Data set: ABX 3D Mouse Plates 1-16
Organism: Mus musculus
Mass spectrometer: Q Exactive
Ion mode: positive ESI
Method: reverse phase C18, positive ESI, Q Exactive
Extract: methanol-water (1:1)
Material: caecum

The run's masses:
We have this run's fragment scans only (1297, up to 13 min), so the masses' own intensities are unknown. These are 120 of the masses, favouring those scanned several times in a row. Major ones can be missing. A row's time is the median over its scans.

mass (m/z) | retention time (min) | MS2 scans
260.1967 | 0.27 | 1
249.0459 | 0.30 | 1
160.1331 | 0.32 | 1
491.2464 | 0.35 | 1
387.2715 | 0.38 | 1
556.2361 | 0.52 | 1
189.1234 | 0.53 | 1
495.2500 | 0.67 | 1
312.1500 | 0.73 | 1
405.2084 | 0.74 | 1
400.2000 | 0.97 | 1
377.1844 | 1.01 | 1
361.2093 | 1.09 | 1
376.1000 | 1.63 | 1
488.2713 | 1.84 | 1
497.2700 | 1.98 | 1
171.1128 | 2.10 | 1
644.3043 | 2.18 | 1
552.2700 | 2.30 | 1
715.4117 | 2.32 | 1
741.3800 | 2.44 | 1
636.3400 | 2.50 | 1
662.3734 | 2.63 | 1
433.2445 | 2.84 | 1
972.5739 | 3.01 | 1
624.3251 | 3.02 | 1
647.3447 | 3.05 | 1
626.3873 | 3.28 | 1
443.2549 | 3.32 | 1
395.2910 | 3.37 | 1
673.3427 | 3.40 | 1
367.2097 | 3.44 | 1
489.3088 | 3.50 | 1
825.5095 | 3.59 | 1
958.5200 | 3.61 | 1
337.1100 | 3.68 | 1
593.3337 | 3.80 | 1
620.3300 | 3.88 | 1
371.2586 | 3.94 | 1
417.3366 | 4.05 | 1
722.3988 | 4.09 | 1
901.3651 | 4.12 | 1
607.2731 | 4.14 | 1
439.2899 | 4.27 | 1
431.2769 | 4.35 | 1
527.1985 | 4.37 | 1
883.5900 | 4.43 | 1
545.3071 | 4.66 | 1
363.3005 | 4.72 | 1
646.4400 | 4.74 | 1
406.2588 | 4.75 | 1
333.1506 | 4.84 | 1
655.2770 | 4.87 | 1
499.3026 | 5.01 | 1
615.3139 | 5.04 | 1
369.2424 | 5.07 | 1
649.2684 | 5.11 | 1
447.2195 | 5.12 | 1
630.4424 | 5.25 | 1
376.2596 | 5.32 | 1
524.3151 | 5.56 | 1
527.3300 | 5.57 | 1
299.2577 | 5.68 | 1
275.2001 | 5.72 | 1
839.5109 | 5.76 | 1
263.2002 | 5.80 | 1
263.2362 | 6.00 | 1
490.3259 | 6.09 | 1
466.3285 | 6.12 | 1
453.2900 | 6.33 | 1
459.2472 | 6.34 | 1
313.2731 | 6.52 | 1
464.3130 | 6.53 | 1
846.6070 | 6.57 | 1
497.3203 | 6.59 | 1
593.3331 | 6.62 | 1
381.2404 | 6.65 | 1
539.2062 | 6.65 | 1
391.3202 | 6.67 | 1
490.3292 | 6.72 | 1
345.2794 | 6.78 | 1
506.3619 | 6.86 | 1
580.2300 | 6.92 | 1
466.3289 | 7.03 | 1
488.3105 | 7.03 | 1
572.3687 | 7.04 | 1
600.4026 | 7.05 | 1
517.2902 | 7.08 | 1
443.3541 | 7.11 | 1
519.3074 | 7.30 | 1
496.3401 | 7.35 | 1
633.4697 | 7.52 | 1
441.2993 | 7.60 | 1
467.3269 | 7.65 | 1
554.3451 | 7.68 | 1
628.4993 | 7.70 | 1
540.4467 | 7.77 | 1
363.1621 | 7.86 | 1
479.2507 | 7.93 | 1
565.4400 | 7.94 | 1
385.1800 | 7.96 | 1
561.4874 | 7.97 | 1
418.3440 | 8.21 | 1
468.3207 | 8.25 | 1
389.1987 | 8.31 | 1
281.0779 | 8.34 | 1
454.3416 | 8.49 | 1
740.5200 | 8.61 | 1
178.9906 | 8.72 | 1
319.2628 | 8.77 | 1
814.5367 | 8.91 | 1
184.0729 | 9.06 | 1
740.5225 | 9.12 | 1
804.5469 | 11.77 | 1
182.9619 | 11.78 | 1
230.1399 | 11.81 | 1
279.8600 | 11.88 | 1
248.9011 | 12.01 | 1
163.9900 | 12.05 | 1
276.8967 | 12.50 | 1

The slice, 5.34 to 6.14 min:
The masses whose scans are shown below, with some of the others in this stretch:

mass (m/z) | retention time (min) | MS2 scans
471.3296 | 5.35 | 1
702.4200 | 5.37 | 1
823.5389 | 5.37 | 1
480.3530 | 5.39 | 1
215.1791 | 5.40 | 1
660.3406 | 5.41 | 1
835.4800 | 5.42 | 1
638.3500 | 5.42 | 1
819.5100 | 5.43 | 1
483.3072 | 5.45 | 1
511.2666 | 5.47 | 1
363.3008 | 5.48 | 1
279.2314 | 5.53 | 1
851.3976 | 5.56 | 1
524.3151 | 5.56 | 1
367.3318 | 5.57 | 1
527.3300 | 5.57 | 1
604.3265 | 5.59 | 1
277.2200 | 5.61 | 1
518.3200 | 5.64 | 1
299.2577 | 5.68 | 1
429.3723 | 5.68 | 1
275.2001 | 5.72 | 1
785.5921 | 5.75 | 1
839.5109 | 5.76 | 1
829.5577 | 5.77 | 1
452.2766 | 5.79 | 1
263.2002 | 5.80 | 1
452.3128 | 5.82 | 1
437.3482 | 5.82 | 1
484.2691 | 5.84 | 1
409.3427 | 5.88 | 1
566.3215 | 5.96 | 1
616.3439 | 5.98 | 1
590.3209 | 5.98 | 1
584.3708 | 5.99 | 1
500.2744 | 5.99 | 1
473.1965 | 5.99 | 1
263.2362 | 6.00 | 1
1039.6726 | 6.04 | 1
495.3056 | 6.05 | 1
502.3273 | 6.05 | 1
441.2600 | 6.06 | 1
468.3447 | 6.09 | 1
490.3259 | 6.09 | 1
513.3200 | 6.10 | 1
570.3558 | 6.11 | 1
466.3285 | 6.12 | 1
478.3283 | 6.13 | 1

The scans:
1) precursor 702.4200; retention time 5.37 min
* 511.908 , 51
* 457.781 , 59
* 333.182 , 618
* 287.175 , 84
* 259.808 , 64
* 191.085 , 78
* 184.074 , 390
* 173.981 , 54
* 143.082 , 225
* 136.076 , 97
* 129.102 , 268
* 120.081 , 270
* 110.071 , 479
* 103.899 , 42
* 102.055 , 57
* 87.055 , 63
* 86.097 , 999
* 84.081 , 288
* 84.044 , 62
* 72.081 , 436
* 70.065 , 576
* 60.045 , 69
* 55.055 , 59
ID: Small ions: 110.071 C5H8N3+, 86.097 C5H12N+, 84.081 C5H10N+, 72.081 C4H10N+, 70.065 C4H8N+. Possible markers: 110.071 (histidine immonium), 84.081 (lysine or pipecolate immonium), 70.065 (proline immonium).

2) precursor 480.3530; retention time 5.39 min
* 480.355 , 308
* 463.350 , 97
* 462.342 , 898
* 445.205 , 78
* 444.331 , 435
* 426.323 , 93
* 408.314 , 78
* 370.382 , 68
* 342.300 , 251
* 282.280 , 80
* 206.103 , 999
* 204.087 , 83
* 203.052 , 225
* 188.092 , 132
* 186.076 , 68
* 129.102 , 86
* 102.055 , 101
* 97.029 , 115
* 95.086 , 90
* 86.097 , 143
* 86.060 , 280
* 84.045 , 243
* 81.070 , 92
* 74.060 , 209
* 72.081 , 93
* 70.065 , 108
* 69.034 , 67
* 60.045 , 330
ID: Assigned ions: 462.342 C24H48NO7+, 444.331 C24H46NO6+, 206.103 C8H16NO5+. Composition C24H50NO8+; not identified further.

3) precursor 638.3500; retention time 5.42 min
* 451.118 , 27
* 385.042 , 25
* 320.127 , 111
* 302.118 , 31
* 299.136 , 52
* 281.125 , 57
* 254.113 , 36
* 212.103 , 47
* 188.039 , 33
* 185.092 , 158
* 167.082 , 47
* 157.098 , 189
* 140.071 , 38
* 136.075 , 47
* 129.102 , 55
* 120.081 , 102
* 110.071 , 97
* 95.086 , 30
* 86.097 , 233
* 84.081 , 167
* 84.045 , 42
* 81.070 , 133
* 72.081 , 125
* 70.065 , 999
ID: Small ions: 157.098 C7H13N2O2+, 86.097 C5H12N+, 84.081 C5H10N+, 81.070 C6H9+, 70.065 C4H8N+. Possible markers: 86.097 (leucine or isoleucine immonium), 84.081 (lysine or pipecolate immonium), 70.065 (proline immonium).

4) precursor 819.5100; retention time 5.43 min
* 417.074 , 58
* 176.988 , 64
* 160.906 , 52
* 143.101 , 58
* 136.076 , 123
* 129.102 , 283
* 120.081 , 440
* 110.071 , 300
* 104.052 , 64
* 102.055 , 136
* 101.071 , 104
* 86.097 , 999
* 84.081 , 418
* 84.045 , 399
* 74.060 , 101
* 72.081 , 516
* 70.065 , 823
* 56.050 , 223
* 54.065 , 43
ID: Small ions: 120.081 C8H10N+, 86.097 C5H12N+, 84.081 C5H10N+, 72.081 C4H10N+, 70.065 C4H8N+. Possible markers: 120.081 (phenylalanine immonium), 86.097 (leucine or isoleucine immonium), 84.081 (lysine or pipecolate immonium).

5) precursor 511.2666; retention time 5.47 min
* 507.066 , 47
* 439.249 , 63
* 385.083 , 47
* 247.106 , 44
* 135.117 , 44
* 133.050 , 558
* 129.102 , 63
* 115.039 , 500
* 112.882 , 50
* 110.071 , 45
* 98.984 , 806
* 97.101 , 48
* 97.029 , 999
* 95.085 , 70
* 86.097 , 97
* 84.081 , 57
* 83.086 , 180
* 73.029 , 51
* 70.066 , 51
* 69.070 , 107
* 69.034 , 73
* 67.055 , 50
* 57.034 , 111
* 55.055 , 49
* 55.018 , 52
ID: Small ions: 133.050 C5H9O4+, 115.039 C5H7O3+, 97.029 C5H5O2+, 83.086 C6H11+, 57.034 C3H5O+.

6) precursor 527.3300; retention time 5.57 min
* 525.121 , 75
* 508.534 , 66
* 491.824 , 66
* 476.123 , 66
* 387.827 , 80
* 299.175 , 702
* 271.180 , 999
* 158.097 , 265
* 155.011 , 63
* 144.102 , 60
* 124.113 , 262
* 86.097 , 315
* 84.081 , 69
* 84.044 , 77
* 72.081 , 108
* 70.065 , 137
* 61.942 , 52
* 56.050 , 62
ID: Small ions: 158.097 C11H12N+, 124.113 C8H14N+, 86.097 C5H12N+, 72.081 C4H10N+, 70.065 C4H8N+. Possible markers: 86.097 (leucine or isoleucine immonium). Tentative formulas, best first: C31H47N2O3S+, score 0.64. Top candidate: [M+H]+ of C31H46N2O3S.

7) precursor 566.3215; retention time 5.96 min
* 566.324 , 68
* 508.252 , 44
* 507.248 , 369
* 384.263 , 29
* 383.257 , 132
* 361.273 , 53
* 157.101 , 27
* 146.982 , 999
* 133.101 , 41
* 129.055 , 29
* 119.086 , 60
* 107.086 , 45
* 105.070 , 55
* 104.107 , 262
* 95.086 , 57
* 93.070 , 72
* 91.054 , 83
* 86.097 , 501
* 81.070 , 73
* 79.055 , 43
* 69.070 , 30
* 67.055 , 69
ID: Mass differences fit C3H9N to 507.248. Assigned product ions: 507.248 C25H41NaO7P+, 146.982 C2H5NaO4P+, 86.097 C5H12N+. Likely formula C28H50NO7P ([M+Na]+, ion C28H50NNaO7P+).

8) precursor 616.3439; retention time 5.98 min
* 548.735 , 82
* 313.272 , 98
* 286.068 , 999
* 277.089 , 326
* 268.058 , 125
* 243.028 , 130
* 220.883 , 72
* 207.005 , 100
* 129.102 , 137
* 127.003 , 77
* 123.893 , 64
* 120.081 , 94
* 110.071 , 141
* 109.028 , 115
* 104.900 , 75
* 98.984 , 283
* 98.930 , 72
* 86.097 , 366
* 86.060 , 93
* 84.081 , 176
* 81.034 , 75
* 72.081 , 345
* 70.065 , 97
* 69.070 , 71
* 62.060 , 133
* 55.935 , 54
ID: Tentative composition C27H55NO12P+. A better scan would help confirm this.
Candidates for C27H54NO12P [M+H]+, with the chance of each: CCCCCCCCCCCCCCCC(=O)OCC(O)COC1OC(COP(=O)(O)OCCN)C(O)C(O)C1O (in silico): 10%; none of these: 90%

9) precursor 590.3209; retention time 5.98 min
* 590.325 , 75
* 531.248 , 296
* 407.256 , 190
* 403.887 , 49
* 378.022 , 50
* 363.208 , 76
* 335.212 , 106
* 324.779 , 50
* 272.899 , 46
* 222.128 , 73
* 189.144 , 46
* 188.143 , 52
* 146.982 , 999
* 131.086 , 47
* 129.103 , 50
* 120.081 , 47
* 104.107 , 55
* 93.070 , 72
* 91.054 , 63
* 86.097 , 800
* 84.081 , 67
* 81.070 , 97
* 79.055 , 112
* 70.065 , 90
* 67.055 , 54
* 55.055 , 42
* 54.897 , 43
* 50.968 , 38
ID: Mass differences fit C3H9N to 531.248. Fragment formulas: 531.248 C27H41NaO7P+, 146.982 C2H5NaO4P+, 86.097 C5H12N+, 79.055 C6H7+. A weak lead: LPC 22:6, C30H50NO7P, [M+Na]+.

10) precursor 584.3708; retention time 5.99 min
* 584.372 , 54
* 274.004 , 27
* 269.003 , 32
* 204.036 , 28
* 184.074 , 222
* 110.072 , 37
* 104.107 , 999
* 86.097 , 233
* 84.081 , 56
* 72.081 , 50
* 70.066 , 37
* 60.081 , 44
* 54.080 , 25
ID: Fragments: 184.074 C5H15NO4P+, 104.107 C5H14NO+, 86.097 C5H12N+, 84.081 C5H10N+, 72.081 C4H10N+, 60.081 C3H10N+. Tentative composition C31H55NO7P+. Likely class: Glycerophospholipids.

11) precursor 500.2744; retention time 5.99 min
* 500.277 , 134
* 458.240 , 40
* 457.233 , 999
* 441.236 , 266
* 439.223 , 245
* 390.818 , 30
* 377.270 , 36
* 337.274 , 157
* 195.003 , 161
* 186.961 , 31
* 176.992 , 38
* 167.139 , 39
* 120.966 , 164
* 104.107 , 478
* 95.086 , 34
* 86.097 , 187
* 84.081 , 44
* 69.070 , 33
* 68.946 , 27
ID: Peaks explained: 457.233 C21H39NaO7P+, 439.223 C21H37NaO6P+, 104.107 C5H14NO+, 86.097 C5H12N+. A weak lead: LPE 18:2, C23H44NO7P, [M+Na]+.

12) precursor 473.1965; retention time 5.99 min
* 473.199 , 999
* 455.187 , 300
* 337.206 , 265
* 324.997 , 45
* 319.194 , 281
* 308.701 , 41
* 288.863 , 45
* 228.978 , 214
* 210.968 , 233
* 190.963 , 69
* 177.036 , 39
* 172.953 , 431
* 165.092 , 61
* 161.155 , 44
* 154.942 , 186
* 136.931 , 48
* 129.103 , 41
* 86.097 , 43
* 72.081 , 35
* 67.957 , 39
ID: Mass differences fit H2O to 455.187. Small ions: 86.097 C5H12N+, 72.081 C4H10N+.

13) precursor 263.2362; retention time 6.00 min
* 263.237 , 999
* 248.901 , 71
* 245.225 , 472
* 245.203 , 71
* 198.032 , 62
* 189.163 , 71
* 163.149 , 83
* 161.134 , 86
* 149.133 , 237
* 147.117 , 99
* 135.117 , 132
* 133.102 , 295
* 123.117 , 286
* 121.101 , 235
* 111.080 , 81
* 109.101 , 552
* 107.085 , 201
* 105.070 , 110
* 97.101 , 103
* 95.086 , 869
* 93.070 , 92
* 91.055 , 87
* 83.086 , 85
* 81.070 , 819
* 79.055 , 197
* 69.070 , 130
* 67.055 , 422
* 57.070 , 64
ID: Composition C18H31O+; not identified further. Likely class: Fatty Acyls.

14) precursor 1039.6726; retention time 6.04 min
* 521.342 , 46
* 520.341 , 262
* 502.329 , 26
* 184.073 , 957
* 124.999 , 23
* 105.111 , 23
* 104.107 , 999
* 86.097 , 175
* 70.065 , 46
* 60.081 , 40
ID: Peaks explained: 184.073 C5H15NO4P+, 104.107 C5H14NO+, 86.097 C5H12N+, 70.065 C4H8N+. Tentative composition C52H101N2O14P2+.

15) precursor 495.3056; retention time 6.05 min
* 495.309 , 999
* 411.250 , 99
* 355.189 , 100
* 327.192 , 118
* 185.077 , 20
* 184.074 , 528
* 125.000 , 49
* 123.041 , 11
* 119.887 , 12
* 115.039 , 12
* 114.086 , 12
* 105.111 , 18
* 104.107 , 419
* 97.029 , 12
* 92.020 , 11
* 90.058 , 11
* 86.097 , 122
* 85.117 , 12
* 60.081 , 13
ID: Small ions: 104.107 C5H14NO+, 86.097 C5H12N+. Possible markers: 104.107 (choline).

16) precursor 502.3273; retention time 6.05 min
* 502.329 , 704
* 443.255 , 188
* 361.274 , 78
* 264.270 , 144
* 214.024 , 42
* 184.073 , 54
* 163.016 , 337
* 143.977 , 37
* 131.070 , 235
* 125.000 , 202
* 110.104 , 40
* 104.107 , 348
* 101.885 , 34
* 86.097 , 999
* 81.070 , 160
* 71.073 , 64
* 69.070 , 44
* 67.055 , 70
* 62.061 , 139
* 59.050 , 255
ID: Mass differences fit C3H9N to 443.255. Fragment formulas: 163.016 C5H8O4P+, 131.070 C6H11O3+, 125.000 C2H6O4P+, 104.107 C5H14NO+, 86.097 C5H12N+, 59.050 C3H7O+. Tentative composition C26H49NO6P+. Likely class: Glycerophospholipids.

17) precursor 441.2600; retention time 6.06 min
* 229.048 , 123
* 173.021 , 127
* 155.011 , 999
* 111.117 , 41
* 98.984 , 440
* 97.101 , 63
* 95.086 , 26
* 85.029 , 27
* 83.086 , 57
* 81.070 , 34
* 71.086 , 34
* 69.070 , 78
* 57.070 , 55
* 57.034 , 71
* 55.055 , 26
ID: Assigned ions: 229.048 C6H14O7P+, 173.021 C3H10O6P+, 155.011 C3H8O5P+, 98.984 H4O4P+, 69.070 C5H9+, 57.034 C3H5O+. A weak lead: LPG O-14:1, C20H41O8P, [M+H]+.

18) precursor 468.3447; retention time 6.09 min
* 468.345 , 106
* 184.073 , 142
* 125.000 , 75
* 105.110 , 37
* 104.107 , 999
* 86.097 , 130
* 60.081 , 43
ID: Fragments: 184.073 C5H15NO4P+, 125.000 C2H6O4P+, 104.107 C5H14NO+, 86.097 C5H12N+. Probably LPC O-15:0, C23H50NO6P, as [M+H]+.

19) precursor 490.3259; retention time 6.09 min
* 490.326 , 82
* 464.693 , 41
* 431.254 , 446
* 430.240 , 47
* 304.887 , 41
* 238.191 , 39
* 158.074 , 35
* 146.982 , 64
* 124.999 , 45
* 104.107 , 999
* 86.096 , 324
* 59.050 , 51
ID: Appears at about the same time as scan 18, and the two masses fit one molecule, C23H50NO6P, as [M+H]+ there and [M+Na]+ here. Mass differences fit C3H9N to 431.254. Assigned ions: 431.254 C20H41NaO6P+, 146.982 C2H5NaO4P+, 104.107 C5H14NO+, 86.096 C5H12N+. Probably LPC O-15:0, C23H50NO6P, as [M+Na]+.

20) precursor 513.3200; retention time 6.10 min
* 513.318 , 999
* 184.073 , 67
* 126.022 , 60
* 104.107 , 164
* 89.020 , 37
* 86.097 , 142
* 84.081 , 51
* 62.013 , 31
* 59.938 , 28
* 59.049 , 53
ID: Small ions: 104.107 C5H14NO+, 86.097 C5H12N+, 84.081 C5H10N+, 59.049 C3H7O+. Possible markers: 104.107 (choline), 84.081 (lysine or pipecolate immonium).

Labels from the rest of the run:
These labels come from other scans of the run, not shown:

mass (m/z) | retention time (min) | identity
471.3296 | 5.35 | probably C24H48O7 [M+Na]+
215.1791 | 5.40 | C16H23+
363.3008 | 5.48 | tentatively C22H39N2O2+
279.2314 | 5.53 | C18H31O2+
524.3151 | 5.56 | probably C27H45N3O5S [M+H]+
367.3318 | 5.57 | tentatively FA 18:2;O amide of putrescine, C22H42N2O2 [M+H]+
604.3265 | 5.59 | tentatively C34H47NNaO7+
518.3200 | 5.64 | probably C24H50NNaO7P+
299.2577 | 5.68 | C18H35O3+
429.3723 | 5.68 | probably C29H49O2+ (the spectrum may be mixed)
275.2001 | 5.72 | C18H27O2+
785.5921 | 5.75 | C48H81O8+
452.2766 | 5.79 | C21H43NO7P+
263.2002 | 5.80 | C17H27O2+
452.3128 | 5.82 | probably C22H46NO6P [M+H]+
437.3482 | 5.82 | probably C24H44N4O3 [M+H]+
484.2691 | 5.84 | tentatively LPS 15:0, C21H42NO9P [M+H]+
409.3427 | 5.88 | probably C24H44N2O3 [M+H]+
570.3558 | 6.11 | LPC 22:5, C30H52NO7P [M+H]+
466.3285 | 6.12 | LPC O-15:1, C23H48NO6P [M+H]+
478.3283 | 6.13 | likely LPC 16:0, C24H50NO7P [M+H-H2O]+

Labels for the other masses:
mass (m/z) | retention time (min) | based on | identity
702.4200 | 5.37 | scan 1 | unlabelled
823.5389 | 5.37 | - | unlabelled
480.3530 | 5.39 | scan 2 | C24H50NO8+
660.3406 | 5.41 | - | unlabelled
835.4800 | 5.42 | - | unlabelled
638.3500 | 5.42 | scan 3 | unlabelled
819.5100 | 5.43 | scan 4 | unlabelled
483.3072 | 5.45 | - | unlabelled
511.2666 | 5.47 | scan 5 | unlabelled
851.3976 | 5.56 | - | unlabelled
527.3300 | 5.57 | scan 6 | unlabelled
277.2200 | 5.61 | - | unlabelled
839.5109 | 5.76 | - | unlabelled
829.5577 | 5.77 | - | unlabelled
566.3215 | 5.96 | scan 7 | probably C28H50NO7P [M+Na]+
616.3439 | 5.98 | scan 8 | tentatively C27H55NO12P+
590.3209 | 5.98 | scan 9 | tentatively LPC 22:6, C30H50NO7P [M+Na]+
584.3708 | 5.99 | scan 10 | tentatively C31H55NO7P+
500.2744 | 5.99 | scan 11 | tentatively LPE 18:2, C23H44NO7P [M+Na]+
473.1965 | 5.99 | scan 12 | unlabelled
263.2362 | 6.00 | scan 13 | C18H31O+
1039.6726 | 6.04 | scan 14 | tentatively C52H101N2O14P2+
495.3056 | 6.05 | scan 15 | unlabelled
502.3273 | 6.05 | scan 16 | tentatively C26H49NO6P+
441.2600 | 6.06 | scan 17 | tentatively LPG O-14:1, C20H41O8P [M+H]+
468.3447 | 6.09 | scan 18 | likely LPC O-15:0, C23H50NO6P [M+H]+
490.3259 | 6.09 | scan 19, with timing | probably [M+Na]+ of the molecule that gives 468.3447 (likely LPC O-15:0)
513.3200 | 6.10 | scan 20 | unlabelled

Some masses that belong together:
- At 6.09 min, 2 masses probably come from one molecule, likely LPC O-15:0 (C23H50NO6P): 468.3447 [M+H]+ and 490.3259 [M+Na]+.